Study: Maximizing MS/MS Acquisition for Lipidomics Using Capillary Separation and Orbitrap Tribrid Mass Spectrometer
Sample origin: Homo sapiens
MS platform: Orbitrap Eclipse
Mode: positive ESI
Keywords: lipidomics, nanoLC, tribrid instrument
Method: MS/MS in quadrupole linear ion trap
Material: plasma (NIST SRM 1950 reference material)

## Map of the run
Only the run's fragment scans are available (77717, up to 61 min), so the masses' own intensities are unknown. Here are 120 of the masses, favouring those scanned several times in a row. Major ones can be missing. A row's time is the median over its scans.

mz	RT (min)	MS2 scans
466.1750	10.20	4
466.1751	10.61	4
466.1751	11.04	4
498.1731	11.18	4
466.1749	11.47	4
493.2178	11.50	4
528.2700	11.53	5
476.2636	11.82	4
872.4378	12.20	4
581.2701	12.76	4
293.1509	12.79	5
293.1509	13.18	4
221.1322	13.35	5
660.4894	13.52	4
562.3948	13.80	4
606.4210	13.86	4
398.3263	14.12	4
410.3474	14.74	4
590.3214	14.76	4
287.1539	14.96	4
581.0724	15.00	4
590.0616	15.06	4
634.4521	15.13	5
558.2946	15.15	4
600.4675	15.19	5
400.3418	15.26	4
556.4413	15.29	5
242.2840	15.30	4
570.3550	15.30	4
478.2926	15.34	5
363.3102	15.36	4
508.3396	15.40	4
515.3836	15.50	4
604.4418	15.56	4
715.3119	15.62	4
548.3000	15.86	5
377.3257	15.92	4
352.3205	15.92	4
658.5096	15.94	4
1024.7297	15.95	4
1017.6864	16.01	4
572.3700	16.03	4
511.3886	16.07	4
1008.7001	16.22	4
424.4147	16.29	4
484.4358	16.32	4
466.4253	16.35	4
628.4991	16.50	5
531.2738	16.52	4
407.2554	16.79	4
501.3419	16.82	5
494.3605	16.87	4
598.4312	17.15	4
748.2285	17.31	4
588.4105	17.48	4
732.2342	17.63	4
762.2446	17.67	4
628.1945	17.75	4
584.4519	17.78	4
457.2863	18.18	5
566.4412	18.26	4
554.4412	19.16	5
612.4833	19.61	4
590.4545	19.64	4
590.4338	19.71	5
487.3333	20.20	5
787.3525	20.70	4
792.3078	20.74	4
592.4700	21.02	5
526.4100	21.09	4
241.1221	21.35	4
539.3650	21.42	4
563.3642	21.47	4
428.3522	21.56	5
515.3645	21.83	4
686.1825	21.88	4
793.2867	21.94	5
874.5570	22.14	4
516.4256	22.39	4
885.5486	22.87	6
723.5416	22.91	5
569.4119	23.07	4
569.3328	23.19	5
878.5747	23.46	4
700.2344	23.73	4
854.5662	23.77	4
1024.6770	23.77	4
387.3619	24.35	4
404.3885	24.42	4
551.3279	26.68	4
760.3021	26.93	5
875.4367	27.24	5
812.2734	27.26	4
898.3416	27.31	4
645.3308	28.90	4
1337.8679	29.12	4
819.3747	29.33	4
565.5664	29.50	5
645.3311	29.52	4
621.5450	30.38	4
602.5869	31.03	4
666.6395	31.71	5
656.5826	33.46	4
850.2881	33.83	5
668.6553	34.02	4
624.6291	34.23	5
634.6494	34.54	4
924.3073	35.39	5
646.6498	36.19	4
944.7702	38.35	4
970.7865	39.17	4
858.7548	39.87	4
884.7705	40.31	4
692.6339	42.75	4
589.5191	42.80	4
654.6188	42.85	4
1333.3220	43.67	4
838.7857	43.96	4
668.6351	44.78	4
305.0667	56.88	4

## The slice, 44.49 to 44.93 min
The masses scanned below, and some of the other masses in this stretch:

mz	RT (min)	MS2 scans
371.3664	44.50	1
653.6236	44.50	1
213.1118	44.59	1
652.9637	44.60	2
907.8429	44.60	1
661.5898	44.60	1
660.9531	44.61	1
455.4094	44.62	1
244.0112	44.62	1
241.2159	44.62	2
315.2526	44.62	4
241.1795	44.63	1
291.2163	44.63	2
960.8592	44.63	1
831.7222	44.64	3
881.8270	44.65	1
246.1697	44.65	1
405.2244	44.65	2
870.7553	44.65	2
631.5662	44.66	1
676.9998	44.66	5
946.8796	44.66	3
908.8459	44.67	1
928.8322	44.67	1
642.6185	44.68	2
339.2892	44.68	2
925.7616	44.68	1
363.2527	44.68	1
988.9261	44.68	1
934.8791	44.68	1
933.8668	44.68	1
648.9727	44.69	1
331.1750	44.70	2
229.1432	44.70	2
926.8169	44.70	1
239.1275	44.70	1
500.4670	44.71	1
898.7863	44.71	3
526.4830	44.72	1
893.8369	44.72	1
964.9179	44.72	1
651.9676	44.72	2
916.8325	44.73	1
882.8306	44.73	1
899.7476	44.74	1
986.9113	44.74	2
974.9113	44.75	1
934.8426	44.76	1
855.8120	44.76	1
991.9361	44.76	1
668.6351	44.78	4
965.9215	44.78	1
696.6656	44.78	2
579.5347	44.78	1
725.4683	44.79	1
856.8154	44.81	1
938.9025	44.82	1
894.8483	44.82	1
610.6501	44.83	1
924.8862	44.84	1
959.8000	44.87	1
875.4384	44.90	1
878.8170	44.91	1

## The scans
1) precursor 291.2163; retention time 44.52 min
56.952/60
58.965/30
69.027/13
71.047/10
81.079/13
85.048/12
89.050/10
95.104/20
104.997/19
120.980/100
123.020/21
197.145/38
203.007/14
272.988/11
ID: Not annotated.

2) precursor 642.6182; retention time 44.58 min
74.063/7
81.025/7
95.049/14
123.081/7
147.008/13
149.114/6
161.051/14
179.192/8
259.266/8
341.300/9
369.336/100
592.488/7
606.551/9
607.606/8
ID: Best ion formula, uncertain: C43H80NO2+.

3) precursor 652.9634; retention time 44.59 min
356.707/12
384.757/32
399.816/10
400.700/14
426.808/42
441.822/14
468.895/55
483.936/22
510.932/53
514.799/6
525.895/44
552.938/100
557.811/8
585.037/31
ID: Likely inorganic or metal-containing ion.

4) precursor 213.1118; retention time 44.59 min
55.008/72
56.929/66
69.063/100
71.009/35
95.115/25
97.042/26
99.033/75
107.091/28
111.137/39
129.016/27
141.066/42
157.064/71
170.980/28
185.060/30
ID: Unknown.

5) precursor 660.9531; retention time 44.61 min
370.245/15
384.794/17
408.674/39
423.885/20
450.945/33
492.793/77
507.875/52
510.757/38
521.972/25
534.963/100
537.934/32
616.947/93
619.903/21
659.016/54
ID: Likely inorganic or metal-containing ion.

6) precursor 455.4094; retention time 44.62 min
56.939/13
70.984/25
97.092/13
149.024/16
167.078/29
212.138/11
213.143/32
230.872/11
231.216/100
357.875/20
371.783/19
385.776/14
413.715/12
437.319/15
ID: Best ion formula, uncertain: C28H55O4+. This scan alone may not settle the call. Much of the strong signal is not assigned to this ion.

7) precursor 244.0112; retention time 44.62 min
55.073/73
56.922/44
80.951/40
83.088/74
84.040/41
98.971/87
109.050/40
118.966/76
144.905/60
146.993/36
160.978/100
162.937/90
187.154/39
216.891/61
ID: Not annotated.

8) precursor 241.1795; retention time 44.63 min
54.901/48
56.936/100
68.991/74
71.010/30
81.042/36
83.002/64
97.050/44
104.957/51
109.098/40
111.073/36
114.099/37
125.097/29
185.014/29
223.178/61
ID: Not annotated.

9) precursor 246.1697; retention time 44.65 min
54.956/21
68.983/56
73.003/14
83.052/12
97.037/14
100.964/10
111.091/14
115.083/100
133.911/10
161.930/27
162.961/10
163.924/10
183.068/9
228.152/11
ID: Best ion formula, uncertain: C12H24NO4+. This scan alone may not settle the call. Much of the strong signal is not assigned to this ion.

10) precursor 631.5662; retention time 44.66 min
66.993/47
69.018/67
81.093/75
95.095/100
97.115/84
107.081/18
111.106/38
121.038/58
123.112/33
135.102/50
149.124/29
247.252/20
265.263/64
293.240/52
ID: No confident match or formula.

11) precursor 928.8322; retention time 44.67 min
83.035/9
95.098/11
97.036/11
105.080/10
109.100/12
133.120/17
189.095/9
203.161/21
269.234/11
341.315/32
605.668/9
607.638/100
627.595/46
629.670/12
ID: Composition C59H110NO6+; not identified further. Class: Glycerolipids.
Peak assignments:
- 109.100 C8H13+
- 607.638 C41H83O2+
- 627.595 C42H77NO2+•

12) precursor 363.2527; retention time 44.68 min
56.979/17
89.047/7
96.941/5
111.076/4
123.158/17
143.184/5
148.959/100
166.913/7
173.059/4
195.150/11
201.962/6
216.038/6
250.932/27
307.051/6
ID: Best ion formula, uncertain: C22H35O4+. Much of the strong signal is not assigned to this ion.

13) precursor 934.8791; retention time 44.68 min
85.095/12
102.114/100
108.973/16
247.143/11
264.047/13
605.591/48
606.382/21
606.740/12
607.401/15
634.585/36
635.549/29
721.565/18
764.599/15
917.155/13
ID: Best ion formula, uncertain: C59H116NO6+.

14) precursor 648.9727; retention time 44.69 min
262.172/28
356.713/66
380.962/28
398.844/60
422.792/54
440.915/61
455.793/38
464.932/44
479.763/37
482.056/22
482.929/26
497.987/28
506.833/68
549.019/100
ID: Likely inorganic or metal-containing ion.

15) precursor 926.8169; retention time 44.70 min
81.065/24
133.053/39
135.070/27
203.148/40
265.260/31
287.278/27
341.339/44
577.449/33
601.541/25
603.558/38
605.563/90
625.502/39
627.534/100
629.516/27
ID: Composition C59H108NO6+; not identified further.

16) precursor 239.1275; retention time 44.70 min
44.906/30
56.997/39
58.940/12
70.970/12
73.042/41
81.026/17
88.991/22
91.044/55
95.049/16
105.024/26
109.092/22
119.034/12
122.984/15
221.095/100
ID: No confident match or formula.

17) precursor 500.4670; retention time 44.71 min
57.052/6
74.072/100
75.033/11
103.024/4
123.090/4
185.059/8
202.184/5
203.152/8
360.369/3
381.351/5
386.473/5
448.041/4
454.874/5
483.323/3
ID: Best ion formula, uncertain: C30H62NO4+.

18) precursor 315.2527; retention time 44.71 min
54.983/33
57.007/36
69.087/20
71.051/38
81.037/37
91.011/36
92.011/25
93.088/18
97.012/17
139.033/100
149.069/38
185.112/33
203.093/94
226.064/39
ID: Best ion formula, uncertain: C18H35O4+. Much of the strong signal is not assigned to this ion.

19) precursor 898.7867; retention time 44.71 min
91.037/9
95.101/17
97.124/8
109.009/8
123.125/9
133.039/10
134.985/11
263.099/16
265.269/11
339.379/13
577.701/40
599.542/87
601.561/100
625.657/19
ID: Best ion formula, uncertain: C57H104NO6+.

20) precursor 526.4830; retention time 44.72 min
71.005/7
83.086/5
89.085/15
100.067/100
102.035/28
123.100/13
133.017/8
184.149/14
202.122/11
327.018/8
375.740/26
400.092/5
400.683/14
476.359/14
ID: Best ion formula, uncertain: C32H64NO4+. Much of the strong signal is not assigned to this ion.

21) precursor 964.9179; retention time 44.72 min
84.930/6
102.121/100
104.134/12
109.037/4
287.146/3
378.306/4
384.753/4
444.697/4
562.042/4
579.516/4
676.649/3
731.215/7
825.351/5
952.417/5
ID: Best ion formula, uncertain: C61H120NO6+. What was isolated is the M+2 isotope of that ion.

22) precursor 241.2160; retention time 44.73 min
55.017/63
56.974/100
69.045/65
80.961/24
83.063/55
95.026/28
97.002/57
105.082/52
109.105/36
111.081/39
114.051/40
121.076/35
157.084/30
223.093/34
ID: Best ion formula, uncertain: C15H29O2+. Much of the strong signal is not assigned to this ion.

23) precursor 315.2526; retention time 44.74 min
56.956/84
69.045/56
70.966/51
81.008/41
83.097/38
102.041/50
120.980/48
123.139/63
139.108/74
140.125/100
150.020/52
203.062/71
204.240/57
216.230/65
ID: Unknown.

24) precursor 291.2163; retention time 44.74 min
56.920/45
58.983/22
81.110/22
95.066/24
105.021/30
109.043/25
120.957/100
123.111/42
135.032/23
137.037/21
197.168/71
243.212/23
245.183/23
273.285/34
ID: Neutral losses: CH4S to 243.212.

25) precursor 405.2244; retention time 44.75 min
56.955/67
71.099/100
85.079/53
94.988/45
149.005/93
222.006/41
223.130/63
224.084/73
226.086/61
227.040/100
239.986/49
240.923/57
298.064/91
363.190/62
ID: Unknown.

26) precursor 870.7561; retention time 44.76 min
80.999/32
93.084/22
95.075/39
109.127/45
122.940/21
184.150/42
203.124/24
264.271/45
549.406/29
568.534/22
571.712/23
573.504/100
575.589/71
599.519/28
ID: Best ion formula, uncertain: C55H100NO6+. This scan alone may not settle the call. Much of the strong signal is not assigned to this ion.

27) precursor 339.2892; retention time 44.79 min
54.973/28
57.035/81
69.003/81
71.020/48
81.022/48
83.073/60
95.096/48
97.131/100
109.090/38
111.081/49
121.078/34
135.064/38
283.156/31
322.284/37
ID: No annotation.

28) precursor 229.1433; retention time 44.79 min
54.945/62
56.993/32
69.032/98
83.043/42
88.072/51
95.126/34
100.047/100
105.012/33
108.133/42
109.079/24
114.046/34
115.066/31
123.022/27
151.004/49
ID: Best ion formula, uncertain: C12H21O4+. This ion alone may not settle the call. Much of the strong signal is not assigned to this ion.

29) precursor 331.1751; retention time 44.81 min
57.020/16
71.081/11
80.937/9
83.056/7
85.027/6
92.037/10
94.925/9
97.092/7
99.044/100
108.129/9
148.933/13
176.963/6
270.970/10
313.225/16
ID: Best ion formula, uncertain: C16H27O7+.
Peak assignments:
- 99.044 C5H7O2+

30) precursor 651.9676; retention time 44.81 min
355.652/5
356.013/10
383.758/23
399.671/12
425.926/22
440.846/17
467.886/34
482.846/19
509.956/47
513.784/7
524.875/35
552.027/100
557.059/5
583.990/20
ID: Likely inorganic or metal-containing ion.

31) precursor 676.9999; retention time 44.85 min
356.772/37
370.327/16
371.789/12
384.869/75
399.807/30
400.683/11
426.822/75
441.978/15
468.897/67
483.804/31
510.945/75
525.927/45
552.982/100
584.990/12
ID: Likely inorganic or metal-containing ion.

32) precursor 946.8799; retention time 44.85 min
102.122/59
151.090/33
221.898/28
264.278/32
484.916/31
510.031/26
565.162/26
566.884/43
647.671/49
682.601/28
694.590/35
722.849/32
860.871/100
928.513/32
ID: Best ion formula, uncertain: C60H116NO6+. Much of the strong signal is not assigned to this ion.

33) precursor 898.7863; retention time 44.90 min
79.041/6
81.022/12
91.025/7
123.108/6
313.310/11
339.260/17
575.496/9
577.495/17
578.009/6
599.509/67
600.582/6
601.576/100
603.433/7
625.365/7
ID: Composition C57H104NO6+; not identified further. Class: Glycerolipids.
Peak assignments:
- 313.310 C20H41O2+
- 601.576 C37H77O5+

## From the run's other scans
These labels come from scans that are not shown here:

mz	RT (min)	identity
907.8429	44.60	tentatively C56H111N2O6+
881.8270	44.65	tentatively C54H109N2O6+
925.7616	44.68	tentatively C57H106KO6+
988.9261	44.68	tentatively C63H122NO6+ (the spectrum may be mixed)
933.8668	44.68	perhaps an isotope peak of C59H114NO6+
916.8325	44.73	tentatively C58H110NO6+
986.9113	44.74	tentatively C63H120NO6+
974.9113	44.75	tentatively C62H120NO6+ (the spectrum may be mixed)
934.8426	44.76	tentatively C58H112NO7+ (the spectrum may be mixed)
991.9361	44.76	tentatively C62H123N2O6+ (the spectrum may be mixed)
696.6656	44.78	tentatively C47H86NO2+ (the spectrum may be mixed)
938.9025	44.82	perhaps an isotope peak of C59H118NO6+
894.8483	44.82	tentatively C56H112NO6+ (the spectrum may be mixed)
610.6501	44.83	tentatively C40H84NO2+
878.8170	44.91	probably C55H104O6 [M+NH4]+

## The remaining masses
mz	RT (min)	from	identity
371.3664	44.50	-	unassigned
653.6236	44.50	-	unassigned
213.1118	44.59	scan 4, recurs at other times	unassigned (perhaps background, or a peak's tail)
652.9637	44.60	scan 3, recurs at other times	probably an inorganic or metal-containing ion (perhaps background, or a peak's tail)
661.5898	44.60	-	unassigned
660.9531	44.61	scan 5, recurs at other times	probably an inorganic or metal-containing ion (perhaps background, or a peak's tail)
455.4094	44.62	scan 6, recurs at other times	tentatively C28H55O4+ (the spectrum may be mixed) (perhaps background, or a peak's tail)
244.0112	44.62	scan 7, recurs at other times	unassigned (perhaps background, or a peak's tail)
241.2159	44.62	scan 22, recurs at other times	tentatively C15H29O2+ (the spectrum may be mixed) (perhaps background, or a peak's tail)
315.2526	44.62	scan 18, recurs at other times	tentatively C18H35O4+ (the spectrum may be mixed) (perhaps background, or a peak's tail)
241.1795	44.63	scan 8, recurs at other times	unassigned (perhaps background, or a peak's tail)
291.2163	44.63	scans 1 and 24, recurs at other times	unassigned (perhaps background, or a peak's tail)
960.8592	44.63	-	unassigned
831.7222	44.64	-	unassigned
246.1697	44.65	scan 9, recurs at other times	tentatively C12H24NO4+ (the spectrum may be mixed) (perhaps background, or a peak's tail)
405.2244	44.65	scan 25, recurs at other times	unassigned (perhaps background, or a peak's tail)
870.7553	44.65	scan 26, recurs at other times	tentatively C55H100NO6+ (the spectrum may be mixed) (perhaps background, or a peak's tail)
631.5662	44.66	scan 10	unassigned
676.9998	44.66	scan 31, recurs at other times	probably an inorganic or metal-containing ion (perhaps background, or a peak's tail)
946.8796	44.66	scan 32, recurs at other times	tentatively C60H116NO6+ (the spectrum may be mixed) (perhaps background, or a peak's tail)
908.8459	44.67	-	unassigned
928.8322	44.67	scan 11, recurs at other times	C59H110NO6+ (perhaps background, or a peak's tail)
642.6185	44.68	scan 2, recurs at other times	tentatively C43H80NO2+ (perhaps background, or a peak's tail)
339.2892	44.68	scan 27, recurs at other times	unassigned (perhaps background, or a peak's tail)
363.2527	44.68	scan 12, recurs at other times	tentatively C22H35O4+ (the spectrum may be mixed) (perhaps background, or a peak's tail)
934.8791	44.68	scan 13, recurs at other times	tentatively C59H116NO6+ (perhaps background, or a peak's tail)
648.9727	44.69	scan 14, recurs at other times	probably an inorganic or metal-containing ion (perhaps background, or a peak's tail)
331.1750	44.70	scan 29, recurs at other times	tentatively C16H27O7+ (perhaps background, or a peak's tail)
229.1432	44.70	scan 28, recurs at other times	tentatively C12H21O4+ (the spectrum may be mixed) (perhaps background, or a peak's tail)
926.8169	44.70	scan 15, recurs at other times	probably C59H108NO6+ (perhaps background, or a peak's tail)
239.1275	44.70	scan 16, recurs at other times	unassigned (perhaps background, or a peak's tail)
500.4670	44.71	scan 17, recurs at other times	tentatively C30H62NO4+ (perhaps background, or a peak's tail)
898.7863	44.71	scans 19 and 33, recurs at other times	tentatively C57H104NO6+ (perhaps background, or a peak's tail)
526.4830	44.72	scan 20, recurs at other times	tentatively C32H64NO4+ (the spectrum may be mixed) (perhaps background, or a peak's tail)
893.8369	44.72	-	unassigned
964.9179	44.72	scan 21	perhaps an isotope peak of C61H120NO6+
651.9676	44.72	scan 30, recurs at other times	probably an inorganic or metal-containing ion (perhaps background, or a peak's tail)
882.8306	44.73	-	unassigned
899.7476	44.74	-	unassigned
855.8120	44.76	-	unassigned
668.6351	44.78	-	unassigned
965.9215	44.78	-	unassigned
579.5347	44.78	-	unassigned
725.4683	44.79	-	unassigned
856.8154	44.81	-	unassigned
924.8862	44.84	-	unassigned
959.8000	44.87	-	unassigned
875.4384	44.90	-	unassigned